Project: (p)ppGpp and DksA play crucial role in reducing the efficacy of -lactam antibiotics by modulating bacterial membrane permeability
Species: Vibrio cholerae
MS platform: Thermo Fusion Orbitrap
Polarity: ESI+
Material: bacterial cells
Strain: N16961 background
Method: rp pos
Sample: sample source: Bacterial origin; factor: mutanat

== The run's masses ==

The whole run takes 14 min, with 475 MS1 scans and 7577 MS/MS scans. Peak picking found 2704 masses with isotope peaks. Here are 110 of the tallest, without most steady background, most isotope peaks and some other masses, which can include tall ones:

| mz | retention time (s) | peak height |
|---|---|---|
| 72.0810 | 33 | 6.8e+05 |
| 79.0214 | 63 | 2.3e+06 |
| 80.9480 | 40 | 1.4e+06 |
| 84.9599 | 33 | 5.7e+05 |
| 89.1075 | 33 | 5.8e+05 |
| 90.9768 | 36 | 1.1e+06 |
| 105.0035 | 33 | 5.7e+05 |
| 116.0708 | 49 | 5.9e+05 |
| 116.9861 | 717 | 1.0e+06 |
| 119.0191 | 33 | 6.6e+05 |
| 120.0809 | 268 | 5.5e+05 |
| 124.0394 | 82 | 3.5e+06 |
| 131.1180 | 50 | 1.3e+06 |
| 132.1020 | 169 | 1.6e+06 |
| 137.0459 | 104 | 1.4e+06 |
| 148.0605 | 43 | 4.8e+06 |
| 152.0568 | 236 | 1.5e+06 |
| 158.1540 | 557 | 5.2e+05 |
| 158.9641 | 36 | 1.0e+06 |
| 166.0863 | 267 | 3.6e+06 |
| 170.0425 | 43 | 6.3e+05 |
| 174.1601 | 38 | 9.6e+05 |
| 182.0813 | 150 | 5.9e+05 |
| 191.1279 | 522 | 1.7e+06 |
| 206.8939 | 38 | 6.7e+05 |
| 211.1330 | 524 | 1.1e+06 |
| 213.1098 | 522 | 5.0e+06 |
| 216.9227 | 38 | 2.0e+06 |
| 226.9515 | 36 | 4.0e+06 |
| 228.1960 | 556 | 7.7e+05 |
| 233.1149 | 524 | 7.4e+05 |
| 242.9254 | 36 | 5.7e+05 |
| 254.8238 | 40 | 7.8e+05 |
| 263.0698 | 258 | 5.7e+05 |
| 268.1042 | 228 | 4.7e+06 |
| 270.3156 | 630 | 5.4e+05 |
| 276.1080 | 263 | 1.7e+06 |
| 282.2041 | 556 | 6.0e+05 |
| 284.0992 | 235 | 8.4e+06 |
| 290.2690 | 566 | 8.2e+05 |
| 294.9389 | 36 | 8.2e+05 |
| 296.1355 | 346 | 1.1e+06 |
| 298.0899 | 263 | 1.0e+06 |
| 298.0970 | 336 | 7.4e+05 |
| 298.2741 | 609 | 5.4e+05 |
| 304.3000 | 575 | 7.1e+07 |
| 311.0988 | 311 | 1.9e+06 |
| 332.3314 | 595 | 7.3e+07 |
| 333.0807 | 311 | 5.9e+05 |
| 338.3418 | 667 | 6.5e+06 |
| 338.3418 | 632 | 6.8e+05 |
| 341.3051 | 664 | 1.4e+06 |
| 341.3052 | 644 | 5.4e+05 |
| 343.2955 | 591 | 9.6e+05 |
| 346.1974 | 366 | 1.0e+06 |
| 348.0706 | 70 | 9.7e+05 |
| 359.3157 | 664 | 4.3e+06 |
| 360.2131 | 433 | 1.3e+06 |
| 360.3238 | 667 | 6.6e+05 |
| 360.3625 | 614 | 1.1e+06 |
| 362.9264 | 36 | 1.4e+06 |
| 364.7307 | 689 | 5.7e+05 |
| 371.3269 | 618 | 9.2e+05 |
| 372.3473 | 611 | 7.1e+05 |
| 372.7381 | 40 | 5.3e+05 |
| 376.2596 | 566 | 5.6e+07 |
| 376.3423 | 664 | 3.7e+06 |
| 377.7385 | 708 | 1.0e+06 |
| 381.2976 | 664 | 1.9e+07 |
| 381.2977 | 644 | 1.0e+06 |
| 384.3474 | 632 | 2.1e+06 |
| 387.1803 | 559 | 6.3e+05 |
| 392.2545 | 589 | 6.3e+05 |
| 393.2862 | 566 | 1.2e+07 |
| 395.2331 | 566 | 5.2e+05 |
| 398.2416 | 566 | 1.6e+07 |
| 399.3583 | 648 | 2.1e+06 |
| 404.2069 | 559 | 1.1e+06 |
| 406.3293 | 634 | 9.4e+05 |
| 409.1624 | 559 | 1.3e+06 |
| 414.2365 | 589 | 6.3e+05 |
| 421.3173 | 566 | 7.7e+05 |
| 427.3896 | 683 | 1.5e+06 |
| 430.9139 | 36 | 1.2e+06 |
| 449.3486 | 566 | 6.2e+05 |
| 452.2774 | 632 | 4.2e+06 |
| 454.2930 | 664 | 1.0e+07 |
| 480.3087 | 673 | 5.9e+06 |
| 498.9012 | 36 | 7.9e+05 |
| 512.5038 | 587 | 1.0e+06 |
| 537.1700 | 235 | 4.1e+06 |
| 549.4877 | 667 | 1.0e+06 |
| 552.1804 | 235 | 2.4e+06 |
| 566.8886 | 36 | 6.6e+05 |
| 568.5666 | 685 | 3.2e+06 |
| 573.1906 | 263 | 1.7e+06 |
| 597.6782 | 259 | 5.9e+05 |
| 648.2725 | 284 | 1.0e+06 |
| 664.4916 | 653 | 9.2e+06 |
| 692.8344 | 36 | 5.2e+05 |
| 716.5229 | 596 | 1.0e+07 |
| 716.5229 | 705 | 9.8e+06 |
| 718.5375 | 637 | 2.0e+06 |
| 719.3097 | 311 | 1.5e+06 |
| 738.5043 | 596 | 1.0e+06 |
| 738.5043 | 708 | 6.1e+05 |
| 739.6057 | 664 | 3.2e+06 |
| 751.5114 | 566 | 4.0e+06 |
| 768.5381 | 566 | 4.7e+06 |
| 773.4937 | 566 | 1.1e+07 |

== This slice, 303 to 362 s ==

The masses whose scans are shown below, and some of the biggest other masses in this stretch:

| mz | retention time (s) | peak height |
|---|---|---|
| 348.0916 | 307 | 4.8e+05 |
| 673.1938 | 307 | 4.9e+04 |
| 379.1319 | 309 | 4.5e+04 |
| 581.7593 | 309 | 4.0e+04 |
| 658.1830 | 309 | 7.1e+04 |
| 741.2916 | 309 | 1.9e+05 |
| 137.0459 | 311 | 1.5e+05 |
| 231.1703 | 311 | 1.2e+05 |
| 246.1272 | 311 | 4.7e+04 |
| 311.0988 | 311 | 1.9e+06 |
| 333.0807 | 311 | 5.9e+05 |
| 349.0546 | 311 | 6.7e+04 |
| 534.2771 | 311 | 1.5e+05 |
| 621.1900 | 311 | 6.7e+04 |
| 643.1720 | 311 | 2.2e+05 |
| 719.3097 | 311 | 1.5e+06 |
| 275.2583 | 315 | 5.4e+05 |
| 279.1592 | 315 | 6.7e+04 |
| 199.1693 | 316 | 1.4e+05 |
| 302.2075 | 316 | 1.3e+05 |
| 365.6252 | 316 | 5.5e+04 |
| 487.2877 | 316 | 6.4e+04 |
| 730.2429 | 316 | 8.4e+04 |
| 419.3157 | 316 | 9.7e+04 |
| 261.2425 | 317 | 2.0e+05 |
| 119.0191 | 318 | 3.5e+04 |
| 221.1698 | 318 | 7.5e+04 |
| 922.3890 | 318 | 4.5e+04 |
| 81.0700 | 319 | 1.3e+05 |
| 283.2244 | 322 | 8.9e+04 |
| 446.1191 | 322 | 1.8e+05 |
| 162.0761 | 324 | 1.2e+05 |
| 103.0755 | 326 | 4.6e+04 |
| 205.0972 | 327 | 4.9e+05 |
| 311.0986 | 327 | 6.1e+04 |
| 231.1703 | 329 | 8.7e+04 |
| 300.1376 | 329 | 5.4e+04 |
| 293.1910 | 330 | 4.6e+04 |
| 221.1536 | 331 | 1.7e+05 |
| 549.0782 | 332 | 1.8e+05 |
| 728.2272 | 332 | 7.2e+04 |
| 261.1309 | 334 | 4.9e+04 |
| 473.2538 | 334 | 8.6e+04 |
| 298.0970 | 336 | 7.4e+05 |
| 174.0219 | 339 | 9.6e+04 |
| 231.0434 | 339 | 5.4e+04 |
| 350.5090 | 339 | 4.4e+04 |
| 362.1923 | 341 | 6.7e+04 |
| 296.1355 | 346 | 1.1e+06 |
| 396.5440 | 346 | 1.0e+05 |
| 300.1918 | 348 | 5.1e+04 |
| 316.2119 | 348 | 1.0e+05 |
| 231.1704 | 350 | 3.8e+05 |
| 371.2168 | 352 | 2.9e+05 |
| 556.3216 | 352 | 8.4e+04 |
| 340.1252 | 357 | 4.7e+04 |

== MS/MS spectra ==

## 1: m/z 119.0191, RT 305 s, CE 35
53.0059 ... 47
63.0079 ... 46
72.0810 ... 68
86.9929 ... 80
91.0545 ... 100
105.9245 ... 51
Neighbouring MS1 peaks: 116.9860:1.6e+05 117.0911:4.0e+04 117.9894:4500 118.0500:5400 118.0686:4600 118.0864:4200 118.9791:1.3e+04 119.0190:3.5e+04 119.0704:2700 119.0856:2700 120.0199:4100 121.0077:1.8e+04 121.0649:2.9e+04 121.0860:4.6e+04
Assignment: Likely magnesium adduct ion: MgC2H7O4+. This scan alone may not settle the call.

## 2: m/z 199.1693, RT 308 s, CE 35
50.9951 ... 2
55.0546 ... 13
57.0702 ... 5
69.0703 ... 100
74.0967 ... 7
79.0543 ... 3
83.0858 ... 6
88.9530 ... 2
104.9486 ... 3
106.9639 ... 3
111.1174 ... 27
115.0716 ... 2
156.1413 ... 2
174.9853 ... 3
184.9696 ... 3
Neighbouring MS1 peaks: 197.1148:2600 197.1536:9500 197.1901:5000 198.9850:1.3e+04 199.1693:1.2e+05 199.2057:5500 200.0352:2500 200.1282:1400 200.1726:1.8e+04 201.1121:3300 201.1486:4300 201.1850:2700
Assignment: The ion is C12H23O2+.
Fragment ions: 111.1174: C8H15+; 83.0858: C6H11+; 69.0703: C5H9+; 57.0702: C4H9+; 55.0546: C4H7+

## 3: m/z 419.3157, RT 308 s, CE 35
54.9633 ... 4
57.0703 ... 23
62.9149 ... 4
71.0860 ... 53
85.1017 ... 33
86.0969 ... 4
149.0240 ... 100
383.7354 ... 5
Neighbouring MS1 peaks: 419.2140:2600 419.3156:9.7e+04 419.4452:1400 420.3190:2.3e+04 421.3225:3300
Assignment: Level 4: C26H42O4 | [M+H]+.
Fragment ions: 149.0240: C8H5O3+; 85.1017: C6H13+; 71.0860: C5H11+; 57.0703: C4H9+

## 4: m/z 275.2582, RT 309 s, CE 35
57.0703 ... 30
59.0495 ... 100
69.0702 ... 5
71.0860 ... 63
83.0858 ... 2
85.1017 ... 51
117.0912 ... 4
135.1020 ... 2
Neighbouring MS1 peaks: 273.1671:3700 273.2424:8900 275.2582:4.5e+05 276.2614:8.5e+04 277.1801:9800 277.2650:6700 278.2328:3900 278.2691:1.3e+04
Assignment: Ion C16H35O3+, likely [M+H]+ of C16H34O3; structure open.
Chance of each structure for C16H34O3 [M+H]+: 1-(1-decoxypropan-2-yloxy)propan-2-ol, CCCCCCCCCCOCC(C)OCC(C)O 0.11; CC(C)CCCC(C)CCOCC(C)OCC(C)O (in silico) 0.08; not listed 0.81
Fragment ions: 117.0912: C6H13O2+; 85.1017: C6H13+; 71.0860: C5H11+; 69.0702: C5H9+; 59.0495: C3H7O+; 57.0703: C4H9+

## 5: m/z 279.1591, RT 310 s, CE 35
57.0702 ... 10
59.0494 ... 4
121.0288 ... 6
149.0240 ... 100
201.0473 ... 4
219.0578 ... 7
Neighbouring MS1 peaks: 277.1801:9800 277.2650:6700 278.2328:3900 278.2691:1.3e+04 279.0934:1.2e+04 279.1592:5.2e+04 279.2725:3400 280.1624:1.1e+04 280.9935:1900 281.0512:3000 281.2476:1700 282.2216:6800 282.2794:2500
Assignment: [M+H]+ of C16H22O4; probably Dibutyl phthalate, CCCCOC(=O)c1ccccc1C(=O)OCCCC or a near isomer.
Fragment ions: 149.0240: C8H5O3+; 121.0288: C7H5O2+; 57.0702: C4H9+

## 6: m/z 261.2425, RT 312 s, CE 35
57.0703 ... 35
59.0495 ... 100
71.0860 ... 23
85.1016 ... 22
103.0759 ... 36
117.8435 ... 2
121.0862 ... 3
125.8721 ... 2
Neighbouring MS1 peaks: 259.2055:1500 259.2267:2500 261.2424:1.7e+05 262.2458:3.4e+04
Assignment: Ion C15H33O3+, likely [M+H]+ of C15H32O3; structure open. Likely class: Organooxygen compounds.
Chance of each structure for C15H32O3 [M+H]+: 1-[2-(2-methoxyethoxy)ethoxy]decane, CCCCCCCCCCOCCOCCOC 0.45; not listed 0.55
Fragment ions: 103.0759: C5H11O2+; 85.1016: C6H13+; 71.0860: C5H11+; 59.0495: C3H7O+; 57.0703: C4H9+

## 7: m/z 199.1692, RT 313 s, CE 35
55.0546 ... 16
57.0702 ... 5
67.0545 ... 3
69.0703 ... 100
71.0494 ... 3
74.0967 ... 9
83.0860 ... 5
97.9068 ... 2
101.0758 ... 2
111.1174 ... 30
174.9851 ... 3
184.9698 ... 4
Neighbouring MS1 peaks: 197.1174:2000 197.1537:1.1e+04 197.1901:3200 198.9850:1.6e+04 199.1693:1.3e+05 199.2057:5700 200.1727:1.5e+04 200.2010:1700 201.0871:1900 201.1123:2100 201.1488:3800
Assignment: The ion is C12H23O2+.
Fragment ions: 111.1174: C8H15+; 83.0860: C6H11+; 69.0703: C5H9+; 57.0702: C4H9+; 55.0546: C4H7+

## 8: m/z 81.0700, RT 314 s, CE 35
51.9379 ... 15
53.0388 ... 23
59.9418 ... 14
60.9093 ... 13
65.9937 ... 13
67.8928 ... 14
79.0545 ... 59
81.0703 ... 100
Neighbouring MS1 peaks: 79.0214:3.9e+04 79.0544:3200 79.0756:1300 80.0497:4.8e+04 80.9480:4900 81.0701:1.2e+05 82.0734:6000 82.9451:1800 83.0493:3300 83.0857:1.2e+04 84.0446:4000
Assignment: The ion is C6H9+. This scan alone may not settle the call.

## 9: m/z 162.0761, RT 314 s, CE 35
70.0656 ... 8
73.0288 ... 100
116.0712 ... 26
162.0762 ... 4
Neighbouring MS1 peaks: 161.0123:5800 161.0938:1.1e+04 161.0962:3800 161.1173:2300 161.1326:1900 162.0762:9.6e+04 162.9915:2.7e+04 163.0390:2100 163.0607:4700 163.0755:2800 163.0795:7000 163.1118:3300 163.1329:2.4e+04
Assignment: The ion is C6H12NO4+.
Fragment ions: 162.0762: C6H12NO4+ precursor; 116.0712: C5H10NO2+; 73.0288: C3H5O2+; 70.0656: C4H8N+

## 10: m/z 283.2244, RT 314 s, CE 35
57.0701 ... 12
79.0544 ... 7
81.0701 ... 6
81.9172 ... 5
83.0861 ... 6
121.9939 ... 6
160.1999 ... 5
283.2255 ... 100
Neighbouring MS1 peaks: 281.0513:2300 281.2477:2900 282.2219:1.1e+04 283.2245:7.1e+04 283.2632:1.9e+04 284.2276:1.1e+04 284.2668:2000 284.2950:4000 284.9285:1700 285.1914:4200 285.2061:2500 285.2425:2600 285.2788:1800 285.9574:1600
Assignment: Ion C15H32NaO3+, likely [M+Na]+ of C15H32O3; structure open. Another ion of the same compound would help confirm this.
Fragment ions: 283.2255: C15H32NaO3+ precursor; 83.0861: C6H11+; 81.0701: C6H9+; 79.0544: C6H7+; 57.0701: C4H9+

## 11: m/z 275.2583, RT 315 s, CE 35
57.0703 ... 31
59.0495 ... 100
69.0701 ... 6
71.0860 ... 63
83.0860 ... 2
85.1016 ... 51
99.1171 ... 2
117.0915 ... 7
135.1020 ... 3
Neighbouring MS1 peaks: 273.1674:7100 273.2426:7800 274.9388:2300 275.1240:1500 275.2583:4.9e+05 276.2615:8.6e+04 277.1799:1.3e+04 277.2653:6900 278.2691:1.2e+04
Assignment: Ion C16H35O3+, likely [M+H]+ of C16H34O3; structure open.
Chance of each structure for C16H34O3 [M+H]+: 1-(1-decoxypropan-2-yloxy)propan-2-ol, CCCCCCCCCCOCC(C)OCC(C)O 0.11; CC(C)CCCC(C)CCOCC(C)OCC(C)O (in silico) 0.08; not listed 0.81
Fragment ions: 117.0915: C6H13O2+; 85.1016: C6H13+; 71.0860: C5H11+; 69.0701: C5H9+; 59.0495: C3H7O+; 57.0703: C4H9+

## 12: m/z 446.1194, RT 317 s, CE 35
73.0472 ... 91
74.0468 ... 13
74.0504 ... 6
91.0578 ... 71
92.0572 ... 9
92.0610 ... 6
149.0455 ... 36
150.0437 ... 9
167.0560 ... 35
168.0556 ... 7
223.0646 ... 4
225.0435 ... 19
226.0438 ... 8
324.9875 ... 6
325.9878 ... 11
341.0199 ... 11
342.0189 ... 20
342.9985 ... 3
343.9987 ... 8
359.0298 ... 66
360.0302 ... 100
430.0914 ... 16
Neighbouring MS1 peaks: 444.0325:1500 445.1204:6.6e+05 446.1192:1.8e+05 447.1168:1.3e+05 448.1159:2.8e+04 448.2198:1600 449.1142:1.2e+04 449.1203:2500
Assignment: Likely siloxane background ion.

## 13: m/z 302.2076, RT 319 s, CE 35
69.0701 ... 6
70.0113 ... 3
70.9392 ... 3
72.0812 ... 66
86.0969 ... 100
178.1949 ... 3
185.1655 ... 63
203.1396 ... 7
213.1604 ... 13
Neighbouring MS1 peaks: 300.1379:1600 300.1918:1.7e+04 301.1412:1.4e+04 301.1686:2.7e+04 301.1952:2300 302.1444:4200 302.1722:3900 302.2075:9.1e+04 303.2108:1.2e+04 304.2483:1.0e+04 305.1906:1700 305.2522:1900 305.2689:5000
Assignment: Tentatively Ile-Val-Ala, CCC(C)C(N)C(=O)NC(C(=O)NC(C)C(=O)O)C(C)C or a related isomer (C14H27N3O4, [M+H]+). Likely class: Polypeptides.
Chance of each structure for C14H27N3O4 [M+H]+: Ile-Val-Ala, CCC(C)C(N)C(=O)NC(C(=O)NC(C)C(=O)O)C(C)C 0.24; Val-Ile-Ala, CCC(C)C(NC(=O)C(N)C(C)C)C(=O)NC(C)C(=O)O 0.04; Leu-Val-Ala, CC(C)CC(N)C(=O)NC(C(=O)NC(C)C(=O)O)C(C)C 0.03; not listed 0.69
Fragment ions: 213.1604: C11H21N2O2+; 203.1396: C9H19N2O3+; 185.1655: C10H21N2O+; 86.0969: C5H12N+; 72.0812: C4H10N+; 69.0701: C5H9+

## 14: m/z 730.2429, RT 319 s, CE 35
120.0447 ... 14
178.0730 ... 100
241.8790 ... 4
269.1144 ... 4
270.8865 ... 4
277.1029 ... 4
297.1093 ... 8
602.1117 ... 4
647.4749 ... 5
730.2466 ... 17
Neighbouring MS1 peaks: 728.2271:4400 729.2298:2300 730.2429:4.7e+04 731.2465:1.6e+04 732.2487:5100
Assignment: Ion C30H36N9O13+, likely [M+H]+ of C30H35N9O13; structure open. Likely class: Carboxylic acids and derivatives.
Fragment ions: 730.2466: C30H36N9O13+ precursor; 297.1093: C13H17N2O6+; 277.1029: C22H13+; 178.0730: C7H8N5O+; 120.0447: C7H6NO+

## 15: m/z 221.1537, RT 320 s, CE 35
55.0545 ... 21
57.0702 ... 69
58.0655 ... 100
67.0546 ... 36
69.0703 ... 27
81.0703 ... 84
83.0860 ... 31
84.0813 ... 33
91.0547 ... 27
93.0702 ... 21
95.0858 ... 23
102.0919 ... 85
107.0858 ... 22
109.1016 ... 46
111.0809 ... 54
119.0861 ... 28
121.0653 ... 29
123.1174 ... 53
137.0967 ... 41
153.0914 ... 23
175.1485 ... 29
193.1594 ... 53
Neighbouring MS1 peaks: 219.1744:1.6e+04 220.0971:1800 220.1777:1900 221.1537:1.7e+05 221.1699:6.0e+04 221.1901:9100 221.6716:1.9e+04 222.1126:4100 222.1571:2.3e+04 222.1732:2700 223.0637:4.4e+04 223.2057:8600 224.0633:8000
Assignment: Possibly a dimer of the ion at 111.0809. Mass differences fit CO to 193.1594, CH2O2 to 175.1485, C5H8 to 153.0914. By mass alone: 137.0967 C9H13O+, 123.1174 C9H15+, 121.0653 C8H9O+, 119.0861 C9H11+, 111.0809 C7H11O+, 109.1016 C8H13+, 107.0858 C8H11+, 95.0858 C7H11+, 93.0702 C7H9+, 91.0547 C7H7+, 84.0813 C5H10N+, 83.0860 C6H11+, 81.0703 C6H9+, 69.0703 C5H9+, 67.0546 C5H7+, 58.0655 C3H8N+, 57.0702 C4H9+, 55.0545 C4H7+. No formula scored well. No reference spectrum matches.

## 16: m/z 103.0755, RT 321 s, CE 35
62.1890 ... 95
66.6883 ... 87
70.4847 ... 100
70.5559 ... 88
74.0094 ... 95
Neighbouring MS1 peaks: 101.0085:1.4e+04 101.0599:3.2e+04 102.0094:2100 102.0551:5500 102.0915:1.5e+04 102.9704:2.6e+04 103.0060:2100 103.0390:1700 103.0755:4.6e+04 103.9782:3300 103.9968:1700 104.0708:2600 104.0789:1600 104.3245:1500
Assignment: Ion formula probably C5H11O2+. This scan alone may not settle the call. Some main peaks are unassigned, so the spectrum may be mixed.

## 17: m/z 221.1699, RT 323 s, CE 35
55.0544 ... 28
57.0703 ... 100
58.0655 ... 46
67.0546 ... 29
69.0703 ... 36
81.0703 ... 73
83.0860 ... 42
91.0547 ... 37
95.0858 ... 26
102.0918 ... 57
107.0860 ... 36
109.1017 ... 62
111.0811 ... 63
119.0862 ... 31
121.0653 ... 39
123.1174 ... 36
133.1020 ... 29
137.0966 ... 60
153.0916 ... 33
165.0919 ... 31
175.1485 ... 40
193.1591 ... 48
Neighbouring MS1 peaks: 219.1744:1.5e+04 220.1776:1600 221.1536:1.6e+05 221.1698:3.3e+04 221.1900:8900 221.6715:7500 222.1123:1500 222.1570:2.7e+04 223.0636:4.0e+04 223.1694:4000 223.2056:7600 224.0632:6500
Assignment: Likely multiply charged ion. Another ion of the same compound would help confirm this. The spectrum may be mixed.

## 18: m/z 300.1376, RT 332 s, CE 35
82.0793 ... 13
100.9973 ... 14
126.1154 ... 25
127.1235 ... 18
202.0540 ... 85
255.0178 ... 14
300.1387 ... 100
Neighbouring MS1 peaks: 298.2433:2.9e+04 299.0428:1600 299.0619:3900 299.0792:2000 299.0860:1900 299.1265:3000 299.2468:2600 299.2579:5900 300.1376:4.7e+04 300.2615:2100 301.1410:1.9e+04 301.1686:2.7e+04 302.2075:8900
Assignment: By mass alone: 127.1235 C7H15N2+. No formula scored well. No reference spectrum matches.

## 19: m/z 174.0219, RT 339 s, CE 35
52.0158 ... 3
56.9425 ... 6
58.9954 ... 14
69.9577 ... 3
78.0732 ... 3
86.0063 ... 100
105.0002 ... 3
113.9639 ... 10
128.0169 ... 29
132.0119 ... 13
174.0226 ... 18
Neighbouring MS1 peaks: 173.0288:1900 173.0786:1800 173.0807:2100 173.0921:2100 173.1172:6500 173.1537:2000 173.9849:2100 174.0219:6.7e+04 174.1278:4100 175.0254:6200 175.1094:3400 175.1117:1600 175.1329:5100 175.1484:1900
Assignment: Ion C6H8NO3S+, likely [M+H]+ of C6H7NO3S; structure open.
Chance of each structure for C6H7NO3S [M+H]+: CC(=O)C1=NC(C(=O)O)CS1 (in silico) 0.21; 7-oxo-4-thia-1-azabicyclo[3.2.0]heptane-2-carboxylic acid, O=C(O)C1CSC2CC(=O)N21 0.07; not listed 0.72
Fragment ions: 174.0226: C6H8NO3S+ precursor; 132.0119: C4H6NO2S+; 128.0169: C5H6NOS+; 86.0063: C3H4NS+; 58.9954: C2H3S+

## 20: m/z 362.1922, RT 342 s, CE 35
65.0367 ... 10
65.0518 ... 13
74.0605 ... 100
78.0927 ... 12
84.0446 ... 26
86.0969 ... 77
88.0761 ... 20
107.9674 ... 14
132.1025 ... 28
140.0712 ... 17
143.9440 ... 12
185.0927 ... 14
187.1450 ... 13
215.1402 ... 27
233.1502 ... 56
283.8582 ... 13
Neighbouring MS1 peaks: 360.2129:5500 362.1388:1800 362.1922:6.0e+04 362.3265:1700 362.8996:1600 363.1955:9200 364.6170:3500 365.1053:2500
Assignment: Ion C15H28N3O7+, likely [M+H]+ of C15H27N3O7; structure open.
Fragment ions: 233.1502: C10H21N2O4+; 215.1402: C10H19N2O3+; 187.1450: C9H19N2O2+; 185.0927: C8H13N2O3+; 140.0712: C7H10NO2+; 132.1025: C6H14NO2+; 88.0761: C4H10NO+; 86.0969: C5H12N+; 84.0446: C4H6NO+; 74.0605: C3H8NO+

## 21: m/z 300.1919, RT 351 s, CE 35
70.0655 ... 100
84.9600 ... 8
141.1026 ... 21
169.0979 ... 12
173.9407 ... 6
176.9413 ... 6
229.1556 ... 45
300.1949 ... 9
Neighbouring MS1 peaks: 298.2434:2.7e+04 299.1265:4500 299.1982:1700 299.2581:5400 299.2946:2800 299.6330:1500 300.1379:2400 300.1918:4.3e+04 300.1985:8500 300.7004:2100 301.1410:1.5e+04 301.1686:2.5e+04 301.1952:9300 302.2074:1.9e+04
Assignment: Ion C14H26N3O4+, likely [M+H]+ of C14H25N3O4; structure open.
Chance of each structure for C14H25N3O4 [M+H]+: Ala-Pro-Ile, CCC(C)C(NC(=O)C1CCCN1C(=O)C(C)N)C(=O)O 0.48; Ala-Pro-Leu, CC(C)CC(NC(=O)C1CCCN1C(=O)C(C)N)C(=O)O 0.12; not listed 0.40
Fragment ions: 300.1949: C14H26N3O4+ precursor; 229.1556: C11H21N2O3+; 169.0979: C8H13N2O2+; 141.1026: C7H13N2O+; 70.0655: C4H8N+

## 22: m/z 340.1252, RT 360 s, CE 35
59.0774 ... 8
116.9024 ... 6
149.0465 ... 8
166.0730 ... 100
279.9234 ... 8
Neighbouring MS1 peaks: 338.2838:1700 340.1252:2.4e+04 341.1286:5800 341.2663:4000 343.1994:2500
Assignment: Tentative formulas, best first: C13H18N5O6+ 0.68. The first would be C13H17N5O6 as [M+H]+. Assuming C13H18N5O6+: assigned ions: 166.0730 C6H8N5O+, 149.0465 C6H5N4O+. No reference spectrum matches.

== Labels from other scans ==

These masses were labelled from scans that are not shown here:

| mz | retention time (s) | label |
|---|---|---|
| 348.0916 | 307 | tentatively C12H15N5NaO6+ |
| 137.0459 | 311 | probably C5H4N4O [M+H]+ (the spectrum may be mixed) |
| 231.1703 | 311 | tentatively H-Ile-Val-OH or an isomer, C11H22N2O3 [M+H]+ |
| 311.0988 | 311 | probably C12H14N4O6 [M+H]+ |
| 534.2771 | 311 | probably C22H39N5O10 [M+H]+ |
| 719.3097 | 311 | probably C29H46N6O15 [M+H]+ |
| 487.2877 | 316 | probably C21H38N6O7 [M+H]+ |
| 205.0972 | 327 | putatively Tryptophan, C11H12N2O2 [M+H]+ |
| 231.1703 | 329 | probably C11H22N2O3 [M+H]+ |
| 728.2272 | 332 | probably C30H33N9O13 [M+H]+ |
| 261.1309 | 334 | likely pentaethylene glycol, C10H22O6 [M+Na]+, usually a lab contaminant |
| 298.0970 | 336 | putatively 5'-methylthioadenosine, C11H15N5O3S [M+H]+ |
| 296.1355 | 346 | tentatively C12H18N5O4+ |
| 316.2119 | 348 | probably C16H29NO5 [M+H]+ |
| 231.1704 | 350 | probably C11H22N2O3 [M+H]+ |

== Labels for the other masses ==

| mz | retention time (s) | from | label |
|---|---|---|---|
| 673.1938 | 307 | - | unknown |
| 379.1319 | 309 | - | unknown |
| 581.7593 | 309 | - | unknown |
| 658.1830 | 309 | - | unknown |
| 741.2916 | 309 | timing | probably [M+Na]+ of the molecule that gives 719.3097 (C29H46N6O15) |
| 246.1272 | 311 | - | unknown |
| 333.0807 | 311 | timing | probably [M+Na]+ of the molecule that gives 311.0988 (C12H14N4O6) |
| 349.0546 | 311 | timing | probably [M+K]+ of the molecule that gives 311.0988 (C12H14N4O6) |
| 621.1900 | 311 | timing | probably [2M+H]+ of the molecule that gives 311.0988 (C12H14N4O6) |
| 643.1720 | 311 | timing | probably [2M+Na]+ of the molecule that gives 311.0988 (C12H14N4O6) |
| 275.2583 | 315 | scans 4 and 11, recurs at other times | probably C16H34O3 [M+H]+ (perhaps background, or a peak's tail) |
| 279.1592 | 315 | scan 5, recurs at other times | likely Dibutyl phthalate or an isomer, C16H22O4 [M+H]+, usually a lab contaminant (perhaps background, or a peak's tail) |
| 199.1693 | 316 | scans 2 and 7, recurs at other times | C12H23O2+ (perhaps background, or a peak's tail) |
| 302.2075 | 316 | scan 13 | tentatively Ile-Val-Ala or an isomer, C14H27N3O4 [M+H]+ |
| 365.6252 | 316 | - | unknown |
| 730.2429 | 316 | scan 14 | probably C30H35N9O13 [M+H]+ |
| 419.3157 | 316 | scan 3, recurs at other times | probably C26H42O4 [M+H]+ (perhaps background, or a peak's tail) |
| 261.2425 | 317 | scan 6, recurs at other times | probably C15H32O3 [M+H]+ (perhaps background, or a peak's tail) |
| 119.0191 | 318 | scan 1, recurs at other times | probably a magnesium adduct ion (perhaps background, or a peak's tail) |
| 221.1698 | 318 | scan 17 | probably a multiply charged ion |
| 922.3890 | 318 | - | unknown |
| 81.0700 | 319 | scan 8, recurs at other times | probably C6H9+ (perhaps background, or a peak's tail) |
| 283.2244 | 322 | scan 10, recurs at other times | probably C15H32O3 [M+Na]+ (perhaps background, or a peak's tail) |
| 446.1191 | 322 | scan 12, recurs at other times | probably a siloxane background ion (perhaps background, or a peak's tail) |
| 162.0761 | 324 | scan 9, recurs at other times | C6H12NO4+ (perhaps background, or a peak's tail) |
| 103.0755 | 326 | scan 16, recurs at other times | tentatively C5H11O2+ (the spectrum may be mixed) (perhaps background, or a peak's tail) |
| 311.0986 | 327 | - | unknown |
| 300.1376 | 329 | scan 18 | unknown |
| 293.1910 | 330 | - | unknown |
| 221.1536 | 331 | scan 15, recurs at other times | unknown (perhaps background, or a peak's tail) |
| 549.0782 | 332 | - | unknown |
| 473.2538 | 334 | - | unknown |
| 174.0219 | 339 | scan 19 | probably C6H7NO3S [M+H]+ |
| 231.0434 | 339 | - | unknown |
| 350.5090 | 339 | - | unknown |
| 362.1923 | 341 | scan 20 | probably C15H27N3O7 [M+H]+ |
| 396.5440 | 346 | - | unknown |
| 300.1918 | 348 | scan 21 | probably C14H25N3O4 [M+H]+ |
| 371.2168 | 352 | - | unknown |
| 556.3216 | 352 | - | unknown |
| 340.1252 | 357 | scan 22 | unknown |

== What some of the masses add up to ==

- At 311 s, 5 masses probably come from one molecule, C12H14N4O6: 311.0988 [M+H]+, 333.0807 [M+Na]+, 349.0546 [M+K]+, 621.1900 [2M+H]+ and 643.1720 [2M+Na]+.
- At 311 s, 2 masses probably come from one molecule, C29H46N6O15: 719.3097 [M+H]+ and 741.2916 [M+Na]+.